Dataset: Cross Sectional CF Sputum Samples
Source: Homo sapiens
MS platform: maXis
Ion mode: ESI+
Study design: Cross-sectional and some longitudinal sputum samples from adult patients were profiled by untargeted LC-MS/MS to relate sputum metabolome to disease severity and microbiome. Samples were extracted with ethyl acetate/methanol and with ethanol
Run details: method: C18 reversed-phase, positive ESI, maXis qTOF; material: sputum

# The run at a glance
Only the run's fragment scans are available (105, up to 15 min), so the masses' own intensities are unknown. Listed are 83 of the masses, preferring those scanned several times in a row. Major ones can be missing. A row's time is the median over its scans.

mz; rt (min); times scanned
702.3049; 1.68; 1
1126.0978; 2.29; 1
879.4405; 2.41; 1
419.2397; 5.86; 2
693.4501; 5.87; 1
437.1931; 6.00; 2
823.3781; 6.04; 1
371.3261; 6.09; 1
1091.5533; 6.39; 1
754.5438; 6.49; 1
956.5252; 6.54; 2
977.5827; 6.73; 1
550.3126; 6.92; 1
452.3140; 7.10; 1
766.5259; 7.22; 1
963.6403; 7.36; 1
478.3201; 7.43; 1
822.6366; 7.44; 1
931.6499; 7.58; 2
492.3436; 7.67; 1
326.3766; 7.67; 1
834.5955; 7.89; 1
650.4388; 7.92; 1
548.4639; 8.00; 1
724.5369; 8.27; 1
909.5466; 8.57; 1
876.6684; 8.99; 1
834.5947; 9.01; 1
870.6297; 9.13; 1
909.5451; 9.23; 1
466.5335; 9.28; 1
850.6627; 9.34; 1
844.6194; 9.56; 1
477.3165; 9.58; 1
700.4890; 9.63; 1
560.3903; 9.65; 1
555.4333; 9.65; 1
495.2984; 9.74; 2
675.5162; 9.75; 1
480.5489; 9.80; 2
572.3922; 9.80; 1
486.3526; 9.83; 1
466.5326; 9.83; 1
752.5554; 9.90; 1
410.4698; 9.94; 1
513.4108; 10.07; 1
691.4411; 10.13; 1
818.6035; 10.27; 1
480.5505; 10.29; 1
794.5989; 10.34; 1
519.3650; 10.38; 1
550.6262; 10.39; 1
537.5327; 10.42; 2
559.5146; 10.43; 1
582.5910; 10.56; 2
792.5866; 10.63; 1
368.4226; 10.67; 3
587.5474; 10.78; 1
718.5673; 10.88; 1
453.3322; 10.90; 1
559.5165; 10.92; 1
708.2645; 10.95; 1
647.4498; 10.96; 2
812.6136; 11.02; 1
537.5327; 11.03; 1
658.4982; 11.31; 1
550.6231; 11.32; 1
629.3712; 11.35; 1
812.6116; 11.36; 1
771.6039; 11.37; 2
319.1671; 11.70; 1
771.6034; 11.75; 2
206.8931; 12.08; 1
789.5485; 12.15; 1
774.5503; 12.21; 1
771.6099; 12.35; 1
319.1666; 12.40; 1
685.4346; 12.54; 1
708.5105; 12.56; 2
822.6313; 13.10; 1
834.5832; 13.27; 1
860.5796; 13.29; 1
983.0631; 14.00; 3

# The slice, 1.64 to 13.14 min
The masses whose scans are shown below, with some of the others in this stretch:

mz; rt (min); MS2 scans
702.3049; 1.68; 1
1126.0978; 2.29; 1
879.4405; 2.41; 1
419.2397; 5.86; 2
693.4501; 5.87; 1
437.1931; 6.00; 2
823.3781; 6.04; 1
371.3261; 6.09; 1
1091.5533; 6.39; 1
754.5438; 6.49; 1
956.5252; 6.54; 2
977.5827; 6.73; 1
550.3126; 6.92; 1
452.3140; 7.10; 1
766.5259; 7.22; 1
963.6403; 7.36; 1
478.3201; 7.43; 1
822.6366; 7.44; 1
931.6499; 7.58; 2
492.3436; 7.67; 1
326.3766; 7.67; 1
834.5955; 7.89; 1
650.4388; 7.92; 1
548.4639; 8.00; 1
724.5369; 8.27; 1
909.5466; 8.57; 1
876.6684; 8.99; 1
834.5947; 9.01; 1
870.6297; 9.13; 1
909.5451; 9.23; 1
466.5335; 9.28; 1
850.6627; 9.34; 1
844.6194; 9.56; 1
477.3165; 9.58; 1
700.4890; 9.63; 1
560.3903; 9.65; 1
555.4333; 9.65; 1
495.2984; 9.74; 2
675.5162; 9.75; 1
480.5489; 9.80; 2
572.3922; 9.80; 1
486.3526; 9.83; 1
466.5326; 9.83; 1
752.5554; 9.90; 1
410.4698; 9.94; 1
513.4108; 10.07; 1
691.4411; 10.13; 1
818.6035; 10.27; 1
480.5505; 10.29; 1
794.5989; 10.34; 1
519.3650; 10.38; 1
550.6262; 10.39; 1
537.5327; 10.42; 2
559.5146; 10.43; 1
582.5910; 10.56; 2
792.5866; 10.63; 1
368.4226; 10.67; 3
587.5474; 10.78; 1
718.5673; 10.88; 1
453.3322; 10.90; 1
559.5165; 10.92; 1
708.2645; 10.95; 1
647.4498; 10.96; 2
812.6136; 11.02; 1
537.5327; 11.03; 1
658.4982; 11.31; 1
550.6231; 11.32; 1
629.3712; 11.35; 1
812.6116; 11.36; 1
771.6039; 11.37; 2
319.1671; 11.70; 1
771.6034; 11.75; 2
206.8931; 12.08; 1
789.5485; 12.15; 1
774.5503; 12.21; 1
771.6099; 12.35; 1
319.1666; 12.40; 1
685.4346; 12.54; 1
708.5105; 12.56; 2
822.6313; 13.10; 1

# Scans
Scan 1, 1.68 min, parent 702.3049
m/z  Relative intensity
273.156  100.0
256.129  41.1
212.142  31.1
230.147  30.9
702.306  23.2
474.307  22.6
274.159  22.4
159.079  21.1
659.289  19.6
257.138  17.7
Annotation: No confident match or formula.

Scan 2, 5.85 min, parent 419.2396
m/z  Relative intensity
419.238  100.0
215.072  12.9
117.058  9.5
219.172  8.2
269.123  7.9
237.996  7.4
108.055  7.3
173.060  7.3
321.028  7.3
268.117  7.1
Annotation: Best ion formula, uncertain: C22H36NaO6+. This ion alone may not settle the call.

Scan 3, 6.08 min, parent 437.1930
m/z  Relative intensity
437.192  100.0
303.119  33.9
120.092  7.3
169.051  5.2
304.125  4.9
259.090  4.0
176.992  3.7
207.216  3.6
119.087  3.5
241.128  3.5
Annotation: Best ion formula, uncertain: C24H30NaO6+.
Peaks:
  120.092 C9H12+•
  303.119 C15H20NaO5+ (loss of C9H10O)
  437.192 C24H30NaO6+ precursor
Chance of each structure for C24H30O6 [M+Na]+:
  Eplerenone, COC(=O)C1CC2=CC(=O)CCC2(C)C23OC2CC2(C)C(CCC24CCC(=O)O4)C13 24%
  Dimethyldibenzylidene sorbitol, Cc1ccc(C2OC3COC(c4ccc(C)c(C)c4)OC3C(C(O)CO)O2)cc1C 11%
  CCc1ccc(C2OC3COC(c4ccc(CC)cc4)OC3C(C(O)CO)O2)cc1 7%
  Cc1ccc(C2OC3COC(c4ccc(C)cc4C)OC3C(C(O)CO)O2)c(C)c1 5%
  Cc1ccc(C)c(C2OC3COC(c4cc(C)ccc4C)OC3C(C(O)CO)O2)c1 3%
  not listed 50%

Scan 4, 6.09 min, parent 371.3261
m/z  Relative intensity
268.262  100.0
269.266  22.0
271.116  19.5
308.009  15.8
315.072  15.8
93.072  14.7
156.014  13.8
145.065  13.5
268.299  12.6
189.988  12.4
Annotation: Ion formula C21H43N2O3+; adduct and structure open.

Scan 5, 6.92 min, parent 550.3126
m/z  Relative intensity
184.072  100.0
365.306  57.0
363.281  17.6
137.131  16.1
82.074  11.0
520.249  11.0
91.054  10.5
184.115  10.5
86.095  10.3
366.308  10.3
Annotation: Best ion formula, uncertain: C26H49NO9P+. Likely class: Glycerophospholipids.
Peaks:
  91.054 C7H7+
  137.131 C10H17+
  365.306 C23H41O3+ (loss of C3H8NO6P)

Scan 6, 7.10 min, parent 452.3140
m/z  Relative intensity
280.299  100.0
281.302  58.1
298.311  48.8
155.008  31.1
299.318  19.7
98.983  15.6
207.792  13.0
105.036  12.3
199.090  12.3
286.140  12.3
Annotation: Tentatively the lipid LPE O-17:1 (C22H46NO6P, [M+H]+).
Peaks:
  98.983 H4O4P+
  280.299 C19H38N+ (loss of C3H9O6P)
  286.140 C10H25NO6P+ (loss of C12H22)
  298.311 C19H40NO+ (loss of C3H7O5P)

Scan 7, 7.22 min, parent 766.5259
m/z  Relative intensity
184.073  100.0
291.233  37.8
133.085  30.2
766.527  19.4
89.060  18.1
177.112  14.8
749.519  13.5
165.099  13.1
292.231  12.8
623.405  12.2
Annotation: Fragments with one fitting formula: 89.060 C4H9O2+. Commonly read as 89.060 (polyethylene glycol unit), though other structures fit.

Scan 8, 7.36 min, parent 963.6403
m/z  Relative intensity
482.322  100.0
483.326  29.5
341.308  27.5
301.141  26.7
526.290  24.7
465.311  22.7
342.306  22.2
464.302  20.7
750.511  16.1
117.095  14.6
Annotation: Best ion formula, uncertain: C46H97N2O14P2+. A better scan would help confirm this.
Peaks:
  482.322 C23H49NO7P+

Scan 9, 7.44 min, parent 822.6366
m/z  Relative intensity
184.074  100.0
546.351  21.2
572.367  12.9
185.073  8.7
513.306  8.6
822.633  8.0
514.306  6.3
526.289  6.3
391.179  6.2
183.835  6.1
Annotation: Probably PC O-40:5, C48H88NO7P, as [M+H]+.

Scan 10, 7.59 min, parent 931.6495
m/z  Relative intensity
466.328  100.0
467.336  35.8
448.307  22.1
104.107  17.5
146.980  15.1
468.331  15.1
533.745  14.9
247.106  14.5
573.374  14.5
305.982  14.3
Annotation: Best ion formula, uncertain: C53H92N2O9P+.
Peaks:
  104.107 C5H14NO+
  146.980 C3HNO6+•
  448.307 C26H42NO5+

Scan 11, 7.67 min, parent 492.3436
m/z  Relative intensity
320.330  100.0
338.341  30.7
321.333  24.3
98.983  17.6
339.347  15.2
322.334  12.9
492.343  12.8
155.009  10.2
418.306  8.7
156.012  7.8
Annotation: Probably LPE O-20:2, C25H50NO6P, as [M+H]+.
Peaks:
  155.009 C3H8O5P+
  320.330 C22H42N+ (loss of C3H9O6P)
  338.341 C22H44NO+ (loss of C3H7O5P)
  418.306 C22H45NO4P+ (loss of C3H6O2)
  492.343 C25H51NO6P+ precursor

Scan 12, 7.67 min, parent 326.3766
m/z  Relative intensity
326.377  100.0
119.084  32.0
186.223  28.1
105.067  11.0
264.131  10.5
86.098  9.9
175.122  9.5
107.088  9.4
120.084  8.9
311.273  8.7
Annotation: Best ion formula, uncertain: C22H48N+.

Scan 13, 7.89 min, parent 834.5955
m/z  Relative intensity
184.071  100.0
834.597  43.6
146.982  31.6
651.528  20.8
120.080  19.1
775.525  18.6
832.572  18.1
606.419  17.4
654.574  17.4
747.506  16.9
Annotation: Best ion formula, uncertain: C48H85NO8P+. A better scan would help confirm this.

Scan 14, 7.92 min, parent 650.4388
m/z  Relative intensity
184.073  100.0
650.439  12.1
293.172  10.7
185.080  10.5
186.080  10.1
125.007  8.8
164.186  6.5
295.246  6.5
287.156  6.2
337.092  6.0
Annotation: Probably PC 25:1;O, C33H64NO9P, as [M+H]+.
Peaks:
  185.080 C9H13O4+
  650.439 C33H65NO9P+ precursor

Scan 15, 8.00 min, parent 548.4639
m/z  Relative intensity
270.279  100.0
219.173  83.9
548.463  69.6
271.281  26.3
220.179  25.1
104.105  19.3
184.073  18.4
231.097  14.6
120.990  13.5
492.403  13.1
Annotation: Mass differences fit C4H8 to 492.403.

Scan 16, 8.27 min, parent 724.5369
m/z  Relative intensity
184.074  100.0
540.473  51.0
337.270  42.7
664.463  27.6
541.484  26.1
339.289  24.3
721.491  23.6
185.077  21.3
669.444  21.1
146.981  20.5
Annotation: Unknown.

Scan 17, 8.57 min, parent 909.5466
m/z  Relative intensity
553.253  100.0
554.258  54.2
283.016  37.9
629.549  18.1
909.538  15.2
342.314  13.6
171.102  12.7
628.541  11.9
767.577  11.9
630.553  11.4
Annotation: Tentatively the lipid PI 38:4 (C47H83O13P, [M+Na]+).
Peaks:
  171.102 C9H15O3+
  554.258 C26H44NaO9P+•
  767.577 C46H80NaO7+ (loss of CH3O6P)
  909.538 C47H83NaO13P+ precursor

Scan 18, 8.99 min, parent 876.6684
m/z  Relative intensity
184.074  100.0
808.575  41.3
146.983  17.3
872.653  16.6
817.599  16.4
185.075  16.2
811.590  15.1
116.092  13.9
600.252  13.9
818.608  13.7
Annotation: Tentatively the lipid PS 42:0 (C48H94NO10P, [M+H]+).
Peaks:
  146.983 C4H4O4P+
  817.599 C45H86O10P+ (loss of C3H9N)

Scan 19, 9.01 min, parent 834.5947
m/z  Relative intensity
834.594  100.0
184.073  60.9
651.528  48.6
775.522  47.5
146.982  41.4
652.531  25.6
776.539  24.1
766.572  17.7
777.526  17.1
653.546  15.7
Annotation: Tentatively the lipid PC 40:6 (C48H84NO8P, [M+H]+). A better scan would help confirm this.
Peaks:
  766.572 C44H81NO7P+ (loss of C4H4O)
  775.522 C45H76O8P+ (loss of C3H9N)
  776.539 C45H77O8P+•
  777.526 C44H76NO8P+•
  834.594 C48H85NO8P+ precursor

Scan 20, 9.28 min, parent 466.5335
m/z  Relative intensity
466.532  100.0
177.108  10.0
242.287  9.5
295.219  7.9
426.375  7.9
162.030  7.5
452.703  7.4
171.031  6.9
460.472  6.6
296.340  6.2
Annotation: Best ion formula, uncertain: C32H68N+.

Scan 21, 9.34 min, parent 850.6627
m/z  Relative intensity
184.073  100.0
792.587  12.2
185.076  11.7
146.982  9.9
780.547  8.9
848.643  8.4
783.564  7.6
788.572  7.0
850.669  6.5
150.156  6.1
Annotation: Probably PC O-42:5, C50H92NO7P, as [M+H]+.
Peaks:
  792.587 C46H83NO7P+ (loss of C4H10)
  850.669 C50H93NO7P+ precursor

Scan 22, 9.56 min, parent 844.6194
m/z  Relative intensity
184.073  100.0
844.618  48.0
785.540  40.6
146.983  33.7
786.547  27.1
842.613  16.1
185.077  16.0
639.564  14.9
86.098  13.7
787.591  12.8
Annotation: Best ion formula, uncertain: C50H87NO7P+.
Peaks:
  786.547 C46H77NO7P+ (loss of C4H10)
  787.591 C47H82NO6P+•

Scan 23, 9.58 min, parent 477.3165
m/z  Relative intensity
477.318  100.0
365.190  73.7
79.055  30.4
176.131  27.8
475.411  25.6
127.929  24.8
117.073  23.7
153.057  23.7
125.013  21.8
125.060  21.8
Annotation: Fragments with one fitting formula: 125.060 C7H9O2+, 79.055 C6H7+.

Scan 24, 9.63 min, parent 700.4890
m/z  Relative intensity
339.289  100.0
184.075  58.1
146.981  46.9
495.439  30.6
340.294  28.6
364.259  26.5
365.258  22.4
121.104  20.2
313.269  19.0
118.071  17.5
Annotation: Tentatively the lipid PC 28:0 (C36H72NO8P, [M+Na]+). This ion alone may not settle the call.

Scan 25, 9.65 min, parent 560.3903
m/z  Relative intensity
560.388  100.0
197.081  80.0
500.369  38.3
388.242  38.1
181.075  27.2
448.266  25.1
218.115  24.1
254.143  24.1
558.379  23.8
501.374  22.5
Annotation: Best ion formula, uncertain: C31H55NNaO6+. A better scan would help confirm this.

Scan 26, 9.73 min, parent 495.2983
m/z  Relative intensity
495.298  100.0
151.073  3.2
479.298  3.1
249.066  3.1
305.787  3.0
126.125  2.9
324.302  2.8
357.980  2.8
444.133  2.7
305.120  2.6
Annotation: Ion formula C29H45NaO3P+; adduct and structure open. This ion alone may not settle the call.

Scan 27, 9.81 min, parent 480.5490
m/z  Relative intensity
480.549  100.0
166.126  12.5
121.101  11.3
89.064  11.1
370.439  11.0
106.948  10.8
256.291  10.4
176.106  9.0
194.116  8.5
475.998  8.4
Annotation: Best ion formula, uncertain: C33H70N+. A better scan would help confirm this.

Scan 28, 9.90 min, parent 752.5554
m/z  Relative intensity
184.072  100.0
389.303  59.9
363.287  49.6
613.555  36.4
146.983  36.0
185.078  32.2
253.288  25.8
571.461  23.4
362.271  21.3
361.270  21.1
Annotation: Best ion formula, uncertain: C43H79NO7P+.
Peaks:
  253.288 C18H37+
  362.271 C22H36NO3+
  363.287 C23H39O3+
  389.303 C25H41O3+
  613.555 C41H73O3+ (loss of C2H6NO4P)

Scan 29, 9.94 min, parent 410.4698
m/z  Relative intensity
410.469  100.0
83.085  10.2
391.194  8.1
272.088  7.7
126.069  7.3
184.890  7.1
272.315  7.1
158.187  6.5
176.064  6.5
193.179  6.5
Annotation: Best ion formula, uncertain: C28H60N+. A better scan would help confirm this.

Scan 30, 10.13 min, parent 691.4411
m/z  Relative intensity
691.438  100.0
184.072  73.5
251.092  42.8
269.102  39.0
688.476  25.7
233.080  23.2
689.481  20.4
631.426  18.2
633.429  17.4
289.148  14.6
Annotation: Not annotated.

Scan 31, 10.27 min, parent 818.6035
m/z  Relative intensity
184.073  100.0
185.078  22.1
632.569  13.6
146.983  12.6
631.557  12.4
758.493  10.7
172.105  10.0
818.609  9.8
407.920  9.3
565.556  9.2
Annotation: Probably PC O-40:7, C48H84NO7P, as [M+H]+.
Peaks:
  146.983 C4H4O4P+
  565.556 C37H73O3+
  632.569 C37H79NO4P+ (loss of C11H6O3)
  818.609 C48H85NO7P+ precursor

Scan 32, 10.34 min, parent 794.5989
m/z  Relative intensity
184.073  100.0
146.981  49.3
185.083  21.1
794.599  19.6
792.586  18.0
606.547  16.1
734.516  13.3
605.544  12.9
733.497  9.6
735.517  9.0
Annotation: Best ion formula, uncertain: C46H85NO7P+. A better scan would help confirm this.
Peaks:
  185.083 C12H11NO+•
  606.547 C38H72NO4+ (loss of C8H13O3P)
  794.599 C46H85NO7P+ precursor

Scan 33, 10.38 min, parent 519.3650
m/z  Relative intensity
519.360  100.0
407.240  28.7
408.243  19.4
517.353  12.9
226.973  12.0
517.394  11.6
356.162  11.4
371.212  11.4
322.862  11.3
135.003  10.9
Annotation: No confident match or formula.

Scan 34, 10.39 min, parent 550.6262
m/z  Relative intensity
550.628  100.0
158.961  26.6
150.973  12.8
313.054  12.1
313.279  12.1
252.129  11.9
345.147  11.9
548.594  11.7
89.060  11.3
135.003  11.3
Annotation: Best ion formula, uncertain: C38H80N+. A better scan would help confirm this. Much of the strong signal is not assigned to this ion.

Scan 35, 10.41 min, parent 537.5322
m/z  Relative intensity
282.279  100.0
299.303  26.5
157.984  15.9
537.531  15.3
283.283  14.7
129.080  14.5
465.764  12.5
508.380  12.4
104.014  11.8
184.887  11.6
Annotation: Best ion formula, uncertain: C34H69N2O2+.

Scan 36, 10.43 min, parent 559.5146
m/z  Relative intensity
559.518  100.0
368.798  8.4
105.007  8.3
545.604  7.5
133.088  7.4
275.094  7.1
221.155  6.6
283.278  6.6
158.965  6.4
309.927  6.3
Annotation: Best ion formula, uncertain: C34H68N2NaO2+. This ion alone may not settle the call.

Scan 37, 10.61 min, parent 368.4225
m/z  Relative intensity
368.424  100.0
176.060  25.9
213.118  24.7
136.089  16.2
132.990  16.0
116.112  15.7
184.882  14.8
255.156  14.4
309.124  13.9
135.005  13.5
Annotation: Best ion formula, uncertain: C25H54N+. A better scan would help confirm this. Much of the strong signal is not assigned to this ion.

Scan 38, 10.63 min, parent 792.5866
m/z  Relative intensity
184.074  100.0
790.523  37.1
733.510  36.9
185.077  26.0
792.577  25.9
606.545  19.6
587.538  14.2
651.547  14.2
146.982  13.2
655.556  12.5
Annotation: Tentatively the lipid PC O-38:6 (C46H82NO7P, [M+H]+). A better scan would help confirm this.
Peaks:
  587.538 C39H71O3+
  606.545 C38H72NO4+ (loss of C8H11O3P)
  651.547 C40H76O4P+ (loss of C6H7NO3)

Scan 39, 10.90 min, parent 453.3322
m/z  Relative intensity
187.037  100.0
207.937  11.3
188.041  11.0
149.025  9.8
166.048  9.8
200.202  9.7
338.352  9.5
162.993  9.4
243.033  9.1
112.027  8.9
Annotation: Best ion formula, uncertain: C30H45O3+. A better scan would help confirm this. Much of the strong signal is not assigned to this ion.

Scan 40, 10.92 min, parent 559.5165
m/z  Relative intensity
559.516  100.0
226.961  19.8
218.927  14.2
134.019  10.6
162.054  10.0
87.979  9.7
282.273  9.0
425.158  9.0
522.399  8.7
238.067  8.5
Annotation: Best ion formula, uncertain: C34H68N2NaO2+. This ion alone may not settle the call.

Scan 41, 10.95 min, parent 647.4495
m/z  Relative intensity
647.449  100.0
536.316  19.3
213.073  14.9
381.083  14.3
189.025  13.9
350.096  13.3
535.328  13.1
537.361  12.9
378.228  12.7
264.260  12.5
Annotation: Best ion formula, uncertain: C36H64NaO8+. This ion alone may not settle the call.

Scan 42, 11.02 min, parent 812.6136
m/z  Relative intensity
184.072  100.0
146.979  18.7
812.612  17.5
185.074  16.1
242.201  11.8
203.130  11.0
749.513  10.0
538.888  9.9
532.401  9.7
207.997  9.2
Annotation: Probably PC 38:3, C46H86NO8P, as [M+H]+.
Peaks:
  203.130 C13H17NO+•
  532.401 C32H54NO5+
  812.612 C46H87NO8P+ precursor

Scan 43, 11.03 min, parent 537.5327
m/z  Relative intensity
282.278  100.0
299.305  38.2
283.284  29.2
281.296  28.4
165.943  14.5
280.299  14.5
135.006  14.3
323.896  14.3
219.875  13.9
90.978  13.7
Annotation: Best ion formula, uncertain: C34H69N2O2+. Much of the strong signal is not assigned to this ion.

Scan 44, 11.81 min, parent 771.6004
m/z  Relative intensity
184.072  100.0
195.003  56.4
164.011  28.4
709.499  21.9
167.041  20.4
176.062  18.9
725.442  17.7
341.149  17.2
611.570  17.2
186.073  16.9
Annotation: Tentatively the lipid SM 38:2;O4 (C43H85N2O8P, [M+H-H2O]+).

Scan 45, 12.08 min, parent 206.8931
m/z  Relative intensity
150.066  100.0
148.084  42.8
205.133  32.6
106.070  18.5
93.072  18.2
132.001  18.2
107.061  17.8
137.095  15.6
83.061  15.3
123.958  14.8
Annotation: No confident match or formula.

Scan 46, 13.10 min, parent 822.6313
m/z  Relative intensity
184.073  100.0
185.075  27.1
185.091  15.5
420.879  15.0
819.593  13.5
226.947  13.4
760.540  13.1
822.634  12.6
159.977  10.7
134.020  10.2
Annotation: Tentatively the lipid PC O-40:5 (C48H88NO7P, [M+H]+).

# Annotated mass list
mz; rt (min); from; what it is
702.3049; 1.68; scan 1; not assigned
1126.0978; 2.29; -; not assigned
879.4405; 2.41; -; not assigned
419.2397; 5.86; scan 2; tentatively C22H36NaO6+
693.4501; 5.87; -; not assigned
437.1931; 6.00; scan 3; tentatively C24H30NaO6+
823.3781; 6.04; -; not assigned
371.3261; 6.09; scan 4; probably C21H43N2O3+
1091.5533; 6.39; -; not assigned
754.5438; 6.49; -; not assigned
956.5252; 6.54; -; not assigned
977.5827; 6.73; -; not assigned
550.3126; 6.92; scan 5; tentatively C26H49NO9P+
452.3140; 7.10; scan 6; tentatively LPE O-17:1, C22H46NO6P [M+H]+
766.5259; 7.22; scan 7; not assigned
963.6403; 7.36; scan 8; tentatively C46H97N2O14P2+
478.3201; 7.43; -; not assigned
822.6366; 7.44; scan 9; likely PC O-40:5, C48H88NO7P [M+H]+
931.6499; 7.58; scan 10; tentatively C53H92N2O9P+
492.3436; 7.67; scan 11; likely LPE O-20:2, C25H50NO6P [M+H]+
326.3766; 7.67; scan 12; tentatively C22H48N+
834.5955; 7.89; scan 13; tentatively C48H85NO8P+
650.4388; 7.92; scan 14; likely PC 25:1;O, C33H64NO9P [M+H]+
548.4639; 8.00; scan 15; not assigned
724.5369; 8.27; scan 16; not assigned
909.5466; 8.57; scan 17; tentatively PI 38:4, C47H83O13P [M+Na]+
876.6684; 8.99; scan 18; tentatively PS 42:0, C48H94NO10P [M+H]+
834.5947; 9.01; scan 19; tentatively PC 40:6, C48H84NO8P [M+H]+
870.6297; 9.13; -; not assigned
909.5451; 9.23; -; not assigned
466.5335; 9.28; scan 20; tentatively C32H68N+
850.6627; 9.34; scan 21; likely PC O-42:5, C50H92NO7P [M+H]+
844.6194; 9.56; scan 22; tentatively C50H87NO7P+
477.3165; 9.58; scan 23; not assigned
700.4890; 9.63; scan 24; tentatively PC 28:0, C36H72NO8P [M+Na]+
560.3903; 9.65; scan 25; tentatively C31H55NNaO6+
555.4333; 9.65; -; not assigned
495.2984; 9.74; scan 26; probably C29H45NaO3P+
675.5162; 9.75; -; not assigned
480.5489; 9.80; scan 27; tentatively C33H70N+
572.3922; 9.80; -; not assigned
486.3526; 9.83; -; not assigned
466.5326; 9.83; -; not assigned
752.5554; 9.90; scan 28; tentatively C43H79NO7P+
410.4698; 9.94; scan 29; tentatively C28H60N+
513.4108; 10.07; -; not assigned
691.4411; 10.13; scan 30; not assigned
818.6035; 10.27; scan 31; likely PC O-40:7, C48H84NO7P [M+H]+
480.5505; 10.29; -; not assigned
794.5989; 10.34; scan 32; tentatively C46H85NO7P+
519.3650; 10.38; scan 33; not assigned
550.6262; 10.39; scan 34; tentatively C38H80N+ (the spectrum may be mixed)
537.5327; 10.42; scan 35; tentatively C34H69N2O2+
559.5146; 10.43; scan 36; tentatively C34H68N2NaO2+
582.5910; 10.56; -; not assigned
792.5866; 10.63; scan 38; tentatively PC O-38:6, C46H82NO7P [M+H]+
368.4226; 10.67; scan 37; tentatively C25H54N+ (the spectrum may be mixed)
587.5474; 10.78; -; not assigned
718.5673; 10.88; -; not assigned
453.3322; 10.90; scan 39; tentatively C30H45O3+ (the spectrum may be mixed)
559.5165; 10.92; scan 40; tentatively C34H68N2NaO2+
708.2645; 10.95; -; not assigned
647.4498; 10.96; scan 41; tentatively C36H64NaO8+
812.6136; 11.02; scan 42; likely PC 38:3, C46H86NO8P [M+H]+
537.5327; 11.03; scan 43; tentatively C34H69N2O2+ (the spectrum may be mixed)
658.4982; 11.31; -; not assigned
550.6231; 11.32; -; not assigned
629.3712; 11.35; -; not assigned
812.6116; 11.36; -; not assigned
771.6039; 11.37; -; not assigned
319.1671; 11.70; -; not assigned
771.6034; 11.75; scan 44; tentatively SM 38:2;O4, C43H85N2O8P [M+H-H2O]+
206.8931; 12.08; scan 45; not assigned
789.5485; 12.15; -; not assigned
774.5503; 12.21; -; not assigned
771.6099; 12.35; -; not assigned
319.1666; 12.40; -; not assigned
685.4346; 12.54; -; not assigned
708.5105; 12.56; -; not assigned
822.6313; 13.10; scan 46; tentatively PC O-40:5, C48H88NO7P [M+H]+